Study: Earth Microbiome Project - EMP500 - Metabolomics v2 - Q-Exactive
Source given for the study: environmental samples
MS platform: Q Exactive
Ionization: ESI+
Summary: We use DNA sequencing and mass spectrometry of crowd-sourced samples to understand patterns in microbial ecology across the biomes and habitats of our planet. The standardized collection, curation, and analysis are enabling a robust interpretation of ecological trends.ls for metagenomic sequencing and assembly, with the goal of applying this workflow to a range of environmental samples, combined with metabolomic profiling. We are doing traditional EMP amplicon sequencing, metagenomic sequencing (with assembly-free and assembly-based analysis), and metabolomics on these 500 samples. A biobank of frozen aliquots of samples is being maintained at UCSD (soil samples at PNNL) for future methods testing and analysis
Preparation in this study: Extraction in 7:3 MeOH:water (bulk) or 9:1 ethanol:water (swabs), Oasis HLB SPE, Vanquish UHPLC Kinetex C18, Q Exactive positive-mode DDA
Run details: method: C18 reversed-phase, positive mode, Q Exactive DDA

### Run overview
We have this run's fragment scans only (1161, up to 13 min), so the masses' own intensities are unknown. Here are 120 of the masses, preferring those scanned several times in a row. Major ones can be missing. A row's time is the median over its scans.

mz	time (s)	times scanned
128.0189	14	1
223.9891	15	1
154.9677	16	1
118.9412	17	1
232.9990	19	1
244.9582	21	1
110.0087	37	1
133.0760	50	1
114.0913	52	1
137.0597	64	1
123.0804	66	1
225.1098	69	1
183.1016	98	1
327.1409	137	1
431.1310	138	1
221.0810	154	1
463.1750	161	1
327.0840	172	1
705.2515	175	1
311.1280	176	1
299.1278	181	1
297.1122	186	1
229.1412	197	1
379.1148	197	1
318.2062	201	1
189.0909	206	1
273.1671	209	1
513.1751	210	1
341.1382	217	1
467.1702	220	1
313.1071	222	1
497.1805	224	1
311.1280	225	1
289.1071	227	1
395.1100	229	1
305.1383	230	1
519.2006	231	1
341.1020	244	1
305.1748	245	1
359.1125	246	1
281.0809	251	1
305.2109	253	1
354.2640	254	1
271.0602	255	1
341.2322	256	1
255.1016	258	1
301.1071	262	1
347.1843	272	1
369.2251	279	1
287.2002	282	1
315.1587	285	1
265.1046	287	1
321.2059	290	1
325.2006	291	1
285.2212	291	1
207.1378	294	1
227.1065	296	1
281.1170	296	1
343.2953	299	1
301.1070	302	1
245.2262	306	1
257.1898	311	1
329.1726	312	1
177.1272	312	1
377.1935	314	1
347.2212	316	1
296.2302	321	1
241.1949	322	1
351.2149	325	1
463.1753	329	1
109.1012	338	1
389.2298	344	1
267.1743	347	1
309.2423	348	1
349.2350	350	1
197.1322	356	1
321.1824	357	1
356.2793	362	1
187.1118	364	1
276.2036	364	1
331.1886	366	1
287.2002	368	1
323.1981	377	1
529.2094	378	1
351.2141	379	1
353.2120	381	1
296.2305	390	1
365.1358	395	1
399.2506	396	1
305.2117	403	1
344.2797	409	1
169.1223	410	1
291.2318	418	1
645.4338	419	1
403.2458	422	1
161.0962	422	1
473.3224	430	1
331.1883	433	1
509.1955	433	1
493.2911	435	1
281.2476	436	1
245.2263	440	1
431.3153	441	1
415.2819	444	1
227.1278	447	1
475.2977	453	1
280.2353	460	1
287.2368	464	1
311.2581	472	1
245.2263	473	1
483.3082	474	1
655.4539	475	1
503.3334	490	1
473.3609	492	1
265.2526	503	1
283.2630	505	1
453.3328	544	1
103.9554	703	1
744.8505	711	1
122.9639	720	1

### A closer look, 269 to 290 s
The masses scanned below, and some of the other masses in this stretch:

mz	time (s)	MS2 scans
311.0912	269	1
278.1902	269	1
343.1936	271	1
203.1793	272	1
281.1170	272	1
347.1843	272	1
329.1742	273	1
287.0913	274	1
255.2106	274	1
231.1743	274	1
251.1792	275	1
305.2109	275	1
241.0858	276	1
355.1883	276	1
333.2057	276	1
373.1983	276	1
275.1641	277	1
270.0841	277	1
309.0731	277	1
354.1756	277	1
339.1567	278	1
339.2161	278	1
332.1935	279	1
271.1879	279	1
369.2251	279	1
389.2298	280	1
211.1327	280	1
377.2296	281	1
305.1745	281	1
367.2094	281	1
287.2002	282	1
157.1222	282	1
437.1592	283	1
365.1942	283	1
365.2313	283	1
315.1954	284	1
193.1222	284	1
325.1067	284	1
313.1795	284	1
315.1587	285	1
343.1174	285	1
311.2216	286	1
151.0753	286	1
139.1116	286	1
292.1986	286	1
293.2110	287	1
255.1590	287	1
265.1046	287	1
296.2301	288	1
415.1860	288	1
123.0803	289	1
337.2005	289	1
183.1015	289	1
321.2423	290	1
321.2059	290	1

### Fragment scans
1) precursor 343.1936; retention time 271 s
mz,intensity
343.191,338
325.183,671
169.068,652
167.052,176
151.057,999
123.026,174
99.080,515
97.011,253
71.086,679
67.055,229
Formula candidates: C18H31O4S+, score 0.78. Under C18H31O4S+: fragment formulas: 325.183 C18H29O3S+, 169.068 C9H13OS+, 167.052 C9H11OS+, 151.057 C9H11S+, 123.026 C7H7S+, 99.080 C6H11O+, 97.011 C5H5S+, 71.086 C5H11+, 67.055 C5H7+. Neutral losses: H2O to 325.183.

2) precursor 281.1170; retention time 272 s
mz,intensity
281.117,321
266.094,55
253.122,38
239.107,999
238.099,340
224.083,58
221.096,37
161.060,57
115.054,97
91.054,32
Ion formula C18H17O3+; adduct and structure open.
Peak formulas, by exact mass: 115.054 = C9H7+ | 161.060 = C10H9O2+ | 238.099 = C16H14O2+• | 239.107 = C16H15O2+ | 281.117 = C18H17O3+ (precursor)

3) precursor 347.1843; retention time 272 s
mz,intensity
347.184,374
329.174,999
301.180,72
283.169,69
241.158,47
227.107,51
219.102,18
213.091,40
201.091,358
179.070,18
C20H27O5+; most likely C20H26O5 as [M+H]+. No structure assigned. Class: Prenol lipids.
Peak formulas, by exact mass: 201.091 = C13H13O2+ | 213.091 = C14H13O2+ | 227.107 = C15H15O2+ | 241.158 = C17H21O+ | 283.169 = C19H23O2+ | 301.180 = C19H25O3+ | 329.174 = C20H25O4+ | 347.184 = C20H27O5+ (precursor)
Candidates for C20H26O5 [M+H]+, with the chance of each: CC(O)(CO)c1ccc2c(c1)C(=O)CC1C(C)(C(=O)O)CCCC21C, p=0.44 | none of these, p=0.56

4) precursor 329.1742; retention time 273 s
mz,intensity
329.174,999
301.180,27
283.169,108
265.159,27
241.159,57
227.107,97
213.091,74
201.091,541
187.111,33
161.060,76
Elutes with scan 3, and together they fit one molecule, C20H26O5, as [M+H]+ there and [M+H-H2O]+ here. That would make the ion C20H25O4+.
Peak formulas, by exact mass: 161.060 = C10H9O2+ | 187.111 = C13H15O+ | 201.091 = C13H13O2+ | 213.091 = C14H13O2+ | 227.107 = C15H15O2+ | 241.159 = C17H21O+ | 265.159 = C19H21O+ | 283.169 = C19H23O2+ | 329.174 = C20H25O4+ (precursor)

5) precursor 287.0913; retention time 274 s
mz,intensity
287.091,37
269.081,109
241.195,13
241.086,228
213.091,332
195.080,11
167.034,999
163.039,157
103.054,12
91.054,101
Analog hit: Pinobanksin | O=C1c2c(O)cc(O)cc2OC(c2ccccc2)C1O | [M+H]+ | delta +14.0157 | +CH2. That gives C16H14O5 ([M+H]+). Reads as one more CH2 (methylated form or homolog). Treat the relationship as a lead only.
Peak formulas, by exact mass: 91.054 = C7H7+ | 103.054 = C8H7+ | 163.039 = C9H7O3+ | 167.034 = C8H7O4+ | 195.080 = C14H11O+ | 213.091 = C14H13O2+ | 241.086 = C15H13O3+ | 269.081 = C16H13O4+ | 287.091 = C16H15O5+ (precursor)

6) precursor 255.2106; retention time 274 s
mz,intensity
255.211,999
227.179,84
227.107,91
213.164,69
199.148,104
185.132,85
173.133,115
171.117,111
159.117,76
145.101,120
Ion formula C19H27+; adduct and structure open.
Peak formulas, by exact mass: 145.101 = C11H13+ | 159.117 = C12H15+ | 171.117 = C13H15+ | 173.133 = C13H17+ | 185.132 = C14H17+ | 199.148 = C15H19+ | 213.164 = C16H21+ | 227.179 = C17H23+ | 255.211 = C19H27+ (precursor)

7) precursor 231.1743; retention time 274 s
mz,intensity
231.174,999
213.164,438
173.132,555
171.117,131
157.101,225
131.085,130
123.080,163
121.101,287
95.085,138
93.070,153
Ion formula C16H23O+; adduct and structure open.
Peak formulas, by exact mass: 93.070 = C7H9+ | 95.085 = C7H11+ | 123.080 = C8H11O+ | 131.085 = C10H11+ | 157.101 = C12H13+ | 171.117 = C13H15+ | 173.132 = C13H17+ | 213.164 = C16H21+ | 231.174 = C16H23O+ (precursor)

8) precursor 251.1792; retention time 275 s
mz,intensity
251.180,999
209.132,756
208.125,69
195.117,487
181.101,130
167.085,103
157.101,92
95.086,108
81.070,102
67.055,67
Ion formula C19H23+; adduct and structure open.
Peak formulas, by exact mass: 67.055 = C5H7+ | 81.070 = C6H9+ | 95.086 = C7H11+ | 157.101 = C12H13+ | 167.085 = C13H11+ | 181.101 = C14H13+ | 195.117 = C15H15+ | 209.132 = C16H17+ | 251.180 = C19H23+ (precursor)

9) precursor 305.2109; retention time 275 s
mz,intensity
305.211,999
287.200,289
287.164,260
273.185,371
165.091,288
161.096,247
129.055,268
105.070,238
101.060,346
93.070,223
Ion formula C19H29O3+; adduct and structure open.
Peak formulas, by exact mass: 93.070 = C7H9+ | 101.060 = C5H9O2+ | 105.070 = C8H9+ | 129.055 = C6H9O3+ | 161.096 = C11H13O+ | 165.091 = C10H13O2+ | 273.185 = C18H25O2+ | 287.200 = C19H27O2+ | 305.211 = C19H29O3+ (precursor)

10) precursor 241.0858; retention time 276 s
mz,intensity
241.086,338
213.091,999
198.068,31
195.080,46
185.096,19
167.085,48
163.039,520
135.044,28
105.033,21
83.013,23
Ion formula C15H13O3+; adduct and structure open.
Peak formulas, by exact mass: 163.039 = C9H7O3+ | 167.085 = C13H11+ | 195.080 = C14H11O+ | 213.091 = C14H13O2+ | 241.086 = C15H13O3+ (precursor)

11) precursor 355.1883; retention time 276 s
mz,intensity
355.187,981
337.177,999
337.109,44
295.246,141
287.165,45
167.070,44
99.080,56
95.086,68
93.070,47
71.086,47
C20H28NaO4+; most likely C20H28O4 as [M+Na]+. No structure assigned.
Peak formulas, by exact mass: 71.086 = C5H11+ | 93.070 = C7H9+ | 95.086 = C7H11+ | 99.080 = C6H11O+ | 167.070 = C9H11O3+ | 287.165 = C18H23O3+ | 337.177 = C20H26NaO3+ | 355.187 = C20H28NaO4+ (precursor)

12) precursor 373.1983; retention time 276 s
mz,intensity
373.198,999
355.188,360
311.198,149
C20H30NaO5+; most likely C20H30O5 as [M+Na]+. No structure assigned. This scan alone may not settle the call.
Peak formulas, by exact mass: 311.198 = C19H28NaO2+ | 355.188 = C20H28NaO4+ | 373.198 = C20H30NaO5+ (precursor)

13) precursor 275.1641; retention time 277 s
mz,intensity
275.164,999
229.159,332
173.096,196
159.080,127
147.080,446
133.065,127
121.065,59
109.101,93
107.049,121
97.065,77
Tentatively Podocarpic acid, CC1(C(=O)O)CCCC2(C)c3cc(O)ccc3CCC12 (C17H22O3, [M+H]+). Class: Prenol lipids.
Peak formulas, by exact mass: 97.065 = C6H9O+ | 107.049 = C7H7O+ | 109.101 = C8H13+ | 121.065 = C8H9O+ | 133.065 = C9H9O+ | 147.080 = C10H11O+ | 159.080 = C11H11O+ | 173.096 = C12H13O+ | 229.159 = C16H21O+ | 275.164 = C17H23O3+ (precursor)
Candidates for C17H22O3 [M+H]+, with the chance of each: Podocarpic acid, CC1(C(=O)O)CCCC2(C)c3cc(O)ccc3CCC12, p=0.61 | 13-Hydroxy-8,11,13-podocarpatrien-18-oic acid, CC1(C(=O)O)CCCC2(C)c3ccc(O)cc3CCC12, p=0.09 | CC12CCC(=O)C=C1CCC1C2=CCCC1(C)C(=O)O, p=0.07 | none of these, p=0.23

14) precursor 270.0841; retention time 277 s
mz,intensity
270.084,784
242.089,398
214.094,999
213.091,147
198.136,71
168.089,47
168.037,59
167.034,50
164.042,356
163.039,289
Tentative composition C16H13O4+. What was isolated is the M+1 isotope of that ion.

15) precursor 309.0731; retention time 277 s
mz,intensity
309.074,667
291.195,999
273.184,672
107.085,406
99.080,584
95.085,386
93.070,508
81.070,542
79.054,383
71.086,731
Comes out with scan 5, and together they fit one molecule, C16H14O5, as [M+H]+ there and [M+Na]+ here. The ion is then C16H14NaO5+.
Peak formulas, by exact mass: 79.054 = C6H7+ | 81.070 = C6H9+ | 93.070 = C7H9+ | 107.085 = C8H11+ | 309.074 = C16H14NaO5+ (precursor)
Candidates for C16H14O5 [M+Na]+, with the chance of each: isosakuranetin, COc1ccc(C2CC(=O)c3c(O)cc(O)cc3O2)cc1, p=0.36 | none of these, p=0.64

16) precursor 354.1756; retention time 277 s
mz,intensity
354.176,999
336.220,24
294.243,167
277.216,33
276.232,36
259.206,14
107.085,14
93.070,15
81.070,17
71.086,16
By mass alone: 107.085 C8H11+, 93.070 C7H9+, 81.070 C6H9+, 71.086 C5H11+.

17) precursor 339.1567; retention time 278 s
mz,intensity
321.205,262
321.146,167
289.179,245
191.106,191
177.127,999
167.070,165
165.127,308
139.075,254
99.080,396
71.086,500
Tentative composition C19H24NaO4+. Another ion of the same compound would help confirm this.
Peak formulas, by exact mass: 71.086 = C5H11+ | 99.080 = C6H11O+ | 139.075 = C8H11O2+ | 165.127 = C11H17O+ | 167.070 = C9H11O3+ | 177.127 = C12H17O+ | 191.106 = C12H15O2+ | 321.146 = C19H22NaO3+

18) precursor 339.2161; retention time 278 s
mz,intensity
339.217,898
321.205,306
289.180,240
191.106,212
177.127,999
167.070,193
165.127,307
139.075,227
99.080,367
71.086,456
Tentative composition C19H31O5+.
Peak formulas, by exact mass: 71.086 = C5H11+ | 99.080 = C6H11O+ | 139.075 = C8H11O2+ | 165.127 = C11H17O+ | 167.070 = C9H11O3+ | 177.127 = C12H17O+ | 191.106 = C12H15O2+ | 289.180 = C18H25O3+ | 321.205 = C19H29O4+ | 339.217 = C19H31O5+ (precursor)

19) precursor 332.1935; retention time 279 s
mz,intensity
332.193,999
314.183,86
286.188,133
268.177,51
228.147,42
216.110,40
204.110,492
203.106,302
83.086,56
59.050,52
Tentative composition C20H27O4+. What was isolated is the M+1 isotope of that ion.

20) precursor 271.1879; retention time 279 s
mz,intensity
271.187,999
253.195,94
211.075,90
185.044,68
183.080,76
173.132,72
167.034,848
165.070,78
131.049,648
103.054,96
Tentative composition C13H28NaO4+. Another ion of the same compound would help confirm this.

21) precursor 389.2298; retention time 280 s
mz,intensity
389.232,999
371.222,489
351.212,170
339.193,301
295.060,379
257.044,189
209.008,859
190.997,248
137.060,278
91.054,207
Tentative composition C21H34NaO5+.

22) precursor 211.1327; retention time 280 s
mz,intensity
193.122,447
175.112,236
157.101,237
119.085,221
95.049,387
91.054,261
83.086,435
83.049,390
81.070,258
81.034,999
Ion formula C12H19O3+; adduct and structure open.
Peak formulas, by exact mass: 81.034 = C5H5O+ | 81.070 = C6H9+ | 83.049 = C5H7O+ | 83.086 = C6H11+ | 91.054 = C7H7+ | 95.049 = C6H7O+ | 119.085 = C9H11+ | 157.101 = C12H13+ | 175.112 = C12H15O+ | 193.122 = C12H17O2+

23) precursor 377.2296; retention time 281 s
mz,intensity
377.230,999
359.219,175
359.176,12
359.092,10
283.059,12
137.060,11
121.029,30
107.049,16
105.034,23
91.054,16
[M+Na]+ of C20H34O5, probably alprostadil, CCCCCC(O)C=CC1C(O)CC(=O)C1CCCCCCC(=O)O. Class: Fatty Acyls.
Peak formulas, by exact mass: 91.054 = C7H7+ | 105.034 = C7H5O+ | 107.049 = C7H7O+ | 121.029 = C7H5O2+ | 137.060 = C8H9O2+ | 359.219 = C20H32NaO4+ | 377.230 = C20H34NaO5+ (precursor)
Candidates for C20H34O5 [M+Na]+, with the chance of each: alprostadil, CCCCCC(O)C=CC1C(O)CC(=O)C1CCCCCCC(=O)O, p=0.72 | Prostaglandin H1, CCCCCC(O)C=CC1C2CC(OO2)C1CCCCCCC(=O)O, p=0.07 | CCCCCC=CC(O)C1CC(O)CC1(O)CC=CCCCC(=O)O, p=0.05 | none of these, p=0.16

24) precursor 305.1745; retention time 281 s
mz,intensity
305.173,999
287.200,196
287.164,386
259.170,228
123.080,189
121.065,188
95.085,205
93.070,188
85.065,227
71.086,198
Ion formula C18H25O4+; adduct and structure open.
Peak formulas, by exact mass: 71.086 = C5H11+ | 85.065 = C5H9O+ | 93.070 = C7H9+ | 95.085 = C7H11+ | 121.065 = C8H9O+ | 123.080 = C8H11O+ | 259.170 = C17H23O2+ | 287.164 = C18H23O3+ | 305.173 = C18H25O4+ (precursor)

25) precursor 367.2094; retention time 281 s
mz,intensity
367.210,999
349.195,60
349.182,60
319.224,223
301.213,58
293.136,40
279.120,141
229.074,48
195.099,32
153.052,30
Tentative composition C18H32NaO6+.

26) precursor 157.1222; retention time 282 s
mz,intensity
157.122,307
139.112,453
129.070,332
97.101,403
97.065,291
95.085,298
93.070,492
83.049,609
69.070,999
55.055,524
C9H17O2+; most likely C9H16O2 as [M+H]+. No structure assigned. Class: Lactones.
Peak formulas, by exact mass: 55.055 = C4H7+ | 69.070 = C5H9+ | 83.049 = C5H7O+ | 93.070 = C7H9+ | 95.085 = C7H11+ | 97.065 = C6H9O+ | 97.101 = C7H13+ | 139.112 = C9H15O+ | 157.122 = C9H17O2+ (precursor)
Candidates for C9H16O2 [M+H]+, with the chance of each: Hept-trans-2-en-1-yl acetate, CCCCC=CCOC(C)=O, p=0.07 | hex-2-en-1-yl propanoate, CCCC=CCOC(=O)CC, p=0.06 | Delta-nonalactone, CCCCC1CCCC(=O)O1, p=0.04 | Allyl hexanoate, C=CCOC(=O)CCCCC, p=0.03 | none of these, p=0.80

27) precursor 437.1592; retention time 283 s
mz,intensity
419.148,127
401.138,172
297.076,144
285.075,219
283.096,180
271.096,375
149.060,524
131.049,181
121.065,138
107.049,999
C25H25O7+; most likely C25H24O7 as [M+H]+. No structure assigned.
Peak formulas, by exact mass: 107.049 = C7H7O+ | 121.065 = C8H9O+ | 131.049 = C9H7O+ | 149.060 = C9H9O2+ | 271.096 = C16H15O4+ | 283.096 = C17H15O4+ | 285.075 = C16H13O5+ | 297.076 = C17H13O5+ | 401.138 = C25H21O5+ | 419.148 = C25H23O6+

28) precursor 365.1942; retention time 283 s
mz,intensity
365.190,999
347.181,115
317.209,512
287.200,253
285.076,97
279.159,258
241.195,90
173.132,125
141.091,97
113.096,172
By mass alone: 173.132 C13H17+, 141.091 C8H13O2+, 113.096 C7H13O+.

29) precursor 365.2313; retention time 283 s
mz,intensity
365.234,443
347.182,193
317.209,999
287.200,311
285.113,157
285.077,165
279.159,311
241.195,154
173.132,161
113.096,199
C21H33O5+; most likely C21H32O5 as [M+H]+. No structure assigned.

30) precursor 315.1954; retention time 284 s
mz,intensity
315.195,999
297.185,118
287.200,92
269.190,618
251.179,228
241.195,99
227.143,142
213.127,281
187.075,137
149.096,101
Level 3: related to the [M+H-H2O]+ ion of 7-hydroxy-1,4a-dimethyl-9-oxo-7-propan-2-yl-2,3,4,4b,5,6,10,10a-octahydrophenanthrene-1-carboxylic acid, CC(C)C1(O)C=C2C(=O)CC3C(C)(C(=O)O)CCCC3(C)C2CC1, with -H2 (-2.0157 Da). That gives C20H27O3+. The scaffold is a hypothesis.
Peak formulas, by exact mass: 149.096 = C10H13O+ | 213.127 = C15H17O+ | 227.143 = C16H19O+ | 241.195 = C18H25+ | 251.179 = C19H23+ | 269.190 = C19H25O+ | 297.185 = C20H25O2+ | 315.195 = C20H27O3+ (precursor)

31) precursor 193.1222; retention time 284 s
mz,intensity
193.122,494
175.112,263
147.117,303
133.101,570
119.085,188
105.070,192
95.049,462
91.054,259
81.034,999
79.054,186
Ion formula C12H17O2+; adduct and structure open.
Peak formulas, by exact mass: 79.054 = C6H7+ | 81.034 = C5H5O+ | 91.054 = C7H7+ | 95.049 = C6H7O+ | 105.070 = C8H9+ | 119.085 = C9H11+ | 133.101 = C10H13+ | 147.117 = C11H15+ | 175.112 = C12H15O+ | 193.122 = C12H17O2+ (precursor)

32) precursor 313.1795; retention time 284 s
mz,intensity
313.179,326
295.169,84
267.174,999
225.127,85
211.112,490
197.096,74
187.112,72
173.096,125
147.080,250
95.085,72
Ion formula C20H25O3+; adduct and structure open.
Peak formulas, by exact mass: 95.085 = C7H11+ | 147.080 = C10H11O+ | 173.096 = C12H13O+ | 187.112 = C13H15O+ | 197.096 = C14H13O+ | 211.112 = C15H15O+ | 225.127 = C16H17O+ | 267.174 = C19H23O+ | 295.169 = C20H23O2+ | 313.179 = C20H25O3+ (precursor)

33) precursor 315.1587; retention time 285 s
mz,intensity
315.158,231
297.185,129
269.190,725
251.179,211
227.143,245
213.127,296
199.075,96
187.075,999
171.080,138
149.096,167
C19H23O4+; most likely C19H22O4 as [M+H]+. No structure assigned.
Peak formulas, by exact mass: 149.096 = C10H13O+ | 171.080 = C12H11O+ | 187.075 = C12H11O2+ | 199.075 = C13H11O2+ | 213.127 = C15H17O+ | 227.143 = C16H19O+ | 315.158 = C19H23O4+ (precursor)
Candidates for C19H22O4 [M+H]+, with the chance of each: CC(=O)c1ccc2c(c1)C(=O)CC1C(C)(C(=O)O)CCCC21C, p=0.48 | none of these, p=0.52

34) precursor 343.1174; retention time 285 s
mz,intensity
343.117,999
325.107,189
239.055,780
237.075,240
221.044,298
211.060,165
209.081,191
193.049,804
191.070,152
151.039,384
Ion formula C19H19O6+; adduct and structure open.
Peak formulas, by exact mass: 151.039 = C8H7O3+ | 191.070 = C11H11O3+ | 193.049 = C10H9O4+ | 209.081 = C11H13O4+ | 211.060 = C10H11O5+ | 221.044 = C11H9O5+ | 237.075 = C12H13O5+ | 239.055 = C11H11O6+ | 325.107 = C19H17O5+ | 343.117 = C19H19O6+ (precursor)

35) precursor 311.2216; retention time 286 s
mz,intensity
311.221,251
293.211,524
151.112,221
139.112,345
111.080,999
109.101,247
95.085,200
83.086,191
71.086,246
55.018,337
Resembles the [M+H]+ spectrum of FA 18:2;O (m/z 297.2424); the precursor differs by +O -H2. That gives C18H30O4 ([M+H]+). The link is tentative.
Peak formulas, by exact mass: 55.018 = C3H3O+ | 71.086 = C5H11+ | 83.086 = C6H11+ | 95.085 = C7H11+ | 109.101 = C8H13+ | 111.080 = C7H11O+ | 139.112 = C9H15O+ | 151.112 = C10H15O+ | 293.211 = C18H29O3+ | 311.221 = C18H31O4+ (precursor)

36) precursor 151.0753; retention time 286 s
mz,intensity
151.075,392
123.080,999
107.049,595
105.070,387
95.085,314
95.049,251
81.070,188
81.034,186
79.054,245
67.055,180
Ion formula C9H11O2+; adduct and structure open.
Peak formulas, by exact mass: 67.055 = C5H7+ | 79.054 = C6H7+ | 81.034 = C5H5O+ | 81.070 = C6H9+ | 95.049 = C6H7O+ | 95.085 = C7H11+ | 105.070 = C8H9+ | 107.049 = C7H7O+ | 123.080 = C8H11O+ | 151.075 = C9H11O2+ (precursor)

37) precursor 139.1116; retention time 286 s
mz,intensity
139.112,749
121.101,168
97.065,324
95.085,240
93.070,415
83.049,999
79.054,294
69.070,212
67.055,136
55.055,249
Elutes with scan 26, and together they fit one molecule, C9H16O2, as [M+H]+ there and [M+H-H2O]+ here. So this ion is probably C9H15O+.
Peak formulas, by exact mass: 55.055 = C4H7+ | 67.055 = C5H7+ | 69.070 = C5H9+ | 79.054 = C6H7+ | 83.049 = C5H7O+ | 93.070 = C7H9+ | 95.085 = C7H11+ | 97.065 = C6H9O+ | 139.112 = C9H15O+ (precursor)

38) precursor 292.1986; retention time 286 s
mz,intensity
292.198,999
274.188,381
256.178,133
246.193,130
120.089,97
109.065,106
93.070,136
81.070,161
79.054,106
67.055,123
Ion formula C18H27O3+; adduct and structure open. What was isolated is the M+1 isotope of that ion.

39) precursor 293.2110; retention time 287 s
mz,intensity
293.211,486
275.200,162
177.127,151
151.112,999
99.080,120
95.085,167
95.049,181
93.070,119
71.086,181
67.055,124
Ion formula C18H29O3+; adduct and structure open.
Peak formulas, by exact mass: 67.055 = C5H7+ | 71.086 = C5H11+ | 93.070 = C7H9+ | 95.049 = C6H7O+ | 95.085 = C7H11+ | 99.080 = C6H11O+ | 151.112 = C10H15O+ | 177.127 = C12H17O+ | 275.200 = C18H27O2+ | 293.211 = C18H29O3+ (precursor)

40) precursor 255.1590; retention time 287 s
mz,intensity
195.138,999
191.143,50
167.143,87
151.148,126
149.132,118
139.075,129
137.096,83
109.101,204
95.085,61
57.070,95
C14H23O4+; most likely C14H22O4 as [M+H]+. No structure assigned.
Peak formulas, by exact mass: 57.070 = C4H9+ | 95.085 = C7H11+ | 109.101 = C8H13+ | 137.096 = C9H13O+ | 139.075 = C8H11O2+ | 149.132 = C11H17+ | 151.148 = C11H19+ | 167.143 = C11H19O+ | 191.143 = C13H19O+ | 195.138 = C12H19O2+

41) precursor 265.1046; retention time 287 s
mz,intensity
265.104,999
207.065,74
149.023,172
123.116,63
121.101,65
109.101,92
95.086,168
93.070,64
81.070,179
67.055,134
C12H18NaO5+; most likely C12H18O5 as [M+Na]+. No structure assigned.
Peak formulas, by exact mass: 67.055 = C5H7+ | 81.070 = C6H9+ | 93.070 = C7H9+ | 95.086 = C7H11+ | 109.101 = C8H13+ | 123.116 = C9H15+ | 265.104 = C12H18NaO5+ (precursor)

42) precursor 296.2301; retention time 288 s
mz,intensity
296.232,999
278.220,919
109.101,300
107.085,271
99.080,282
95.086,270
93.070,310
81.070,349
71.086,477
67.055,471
Ion formula C18H31O3+; adduct and structure open. What was isolated is the M+1 isotope of that ion.

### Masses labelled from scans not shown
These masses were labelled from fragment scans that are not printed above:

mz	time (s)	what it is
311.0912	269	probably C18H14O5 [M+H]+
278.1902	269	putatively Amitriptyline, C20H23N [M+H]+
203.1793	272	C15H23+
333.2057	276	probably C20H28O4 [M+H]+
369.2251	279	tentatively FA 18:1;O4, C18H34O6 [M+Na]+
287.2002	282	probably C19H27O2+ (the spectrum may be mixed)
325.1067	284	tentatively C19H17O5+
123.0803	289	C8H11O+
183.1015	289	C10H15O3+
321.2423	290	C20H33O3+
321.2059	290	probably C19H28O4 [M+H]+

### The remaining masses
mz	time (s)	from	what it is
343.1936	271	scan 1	unassigned
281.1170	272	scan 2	C18H17O3+
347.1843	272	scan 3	probably C20H26O5 [M+H]+
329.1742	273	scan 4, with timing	probably [M+H-H2O]+ of the molecule that gives 347.1843 (C20H26O5)
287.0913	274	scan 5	probably C16H14O5 [M+H]+
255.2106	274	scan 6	C19H27+
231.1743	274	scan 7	C16H23O+
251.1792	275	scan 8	C19H23+
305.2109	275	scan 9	C19H29O3+
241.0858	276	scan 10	C15H13O3+
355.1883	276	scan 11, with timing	probably [M+Na]+ of the molecule that gives 333.2057 (C20H28O4)
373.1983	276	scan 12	probably C20H30O5 [M+Na]+
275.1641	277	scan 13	tentatively Podocarpic acid, C17H22O3 [M+H]+
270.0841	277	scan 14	perhaps an isotope peak of C16H13O4+
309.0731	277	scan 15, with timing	probably [M+Na]+ of the molecule that gives 287.0913 (C16H14O5)
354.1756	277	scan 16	unassigned
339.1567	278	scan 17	tentatively C19H24NaO4+
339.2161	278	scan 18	tentatively C19H31O5+
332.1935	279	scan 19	perhaps an isotope peak of C20H27O4+
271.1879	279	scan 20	tentatively C13H28NaO4+
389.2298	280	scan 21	tentatively C21H34NaO5+
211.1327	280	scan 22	C12H19O3+
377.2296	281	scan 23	likely alprostadil, C20H34O5 [M+Na]+
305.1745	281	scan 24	C18H25O4+
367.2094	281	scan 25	tentatively C18H32NaO6+
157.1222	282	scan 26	probably C9H16O2 [M+H]+
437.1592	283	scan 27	probably C25H24O7 [M+H]+
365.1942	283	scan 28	unassigned
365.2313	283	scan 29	probably C21H32O5 [M+H]+
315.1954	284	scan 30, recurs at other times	C20H27O3+ (perhaps background, or a peak's tail)
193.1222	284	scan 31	C12H17O2+
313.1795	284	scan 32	C20H25O3+
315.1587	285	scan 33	probably C19H22O4 [M+H]+
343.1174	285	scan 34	C19H19O6+
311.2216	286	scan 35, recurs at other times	probably C18H30O4 [M+H]+ (perhaps background, or a peak's tail)
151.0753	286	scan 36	C9H11O2+
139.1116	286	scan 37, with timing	probably [M+H-H2O]+ of the molecule that gives 157.1222 (C9H16O2)
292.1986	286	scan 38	perhaps an isotope peak of C18H27O3+
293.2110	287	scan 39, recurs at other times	C18H29O3+ (perhaps background, or a peak's tail)
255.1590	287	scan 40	probably C14H22O4 [M+H]+
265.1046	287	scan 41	probably C12H18O5 [M+Na]+
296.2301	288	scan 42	perhaps an isotope peak of C18H31O3+
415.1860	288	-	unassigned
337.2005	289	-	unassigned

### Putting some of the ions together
- At 272 s, 2 masses probably come from one molecule, C20H26O5: 347.1843 [M+H]+ and 329.1742 [M+H-H2O]+.
- At 274 s, 2 masses probably come from one molecule, C16H14O5: 287.0913 [M+H]+ and 309.0731 [M+Na]+.
- At 276 s, 2 masses probably come from one molecule, C20H28O4: 333.2057 [M+H]+ and 355.1883 [M+Na]+.
- At 282 s, 2 masses probably come from one molecule, C9H16O2: 157.1222 [M+H]+ and 139.1116 [M+H-H2O]+.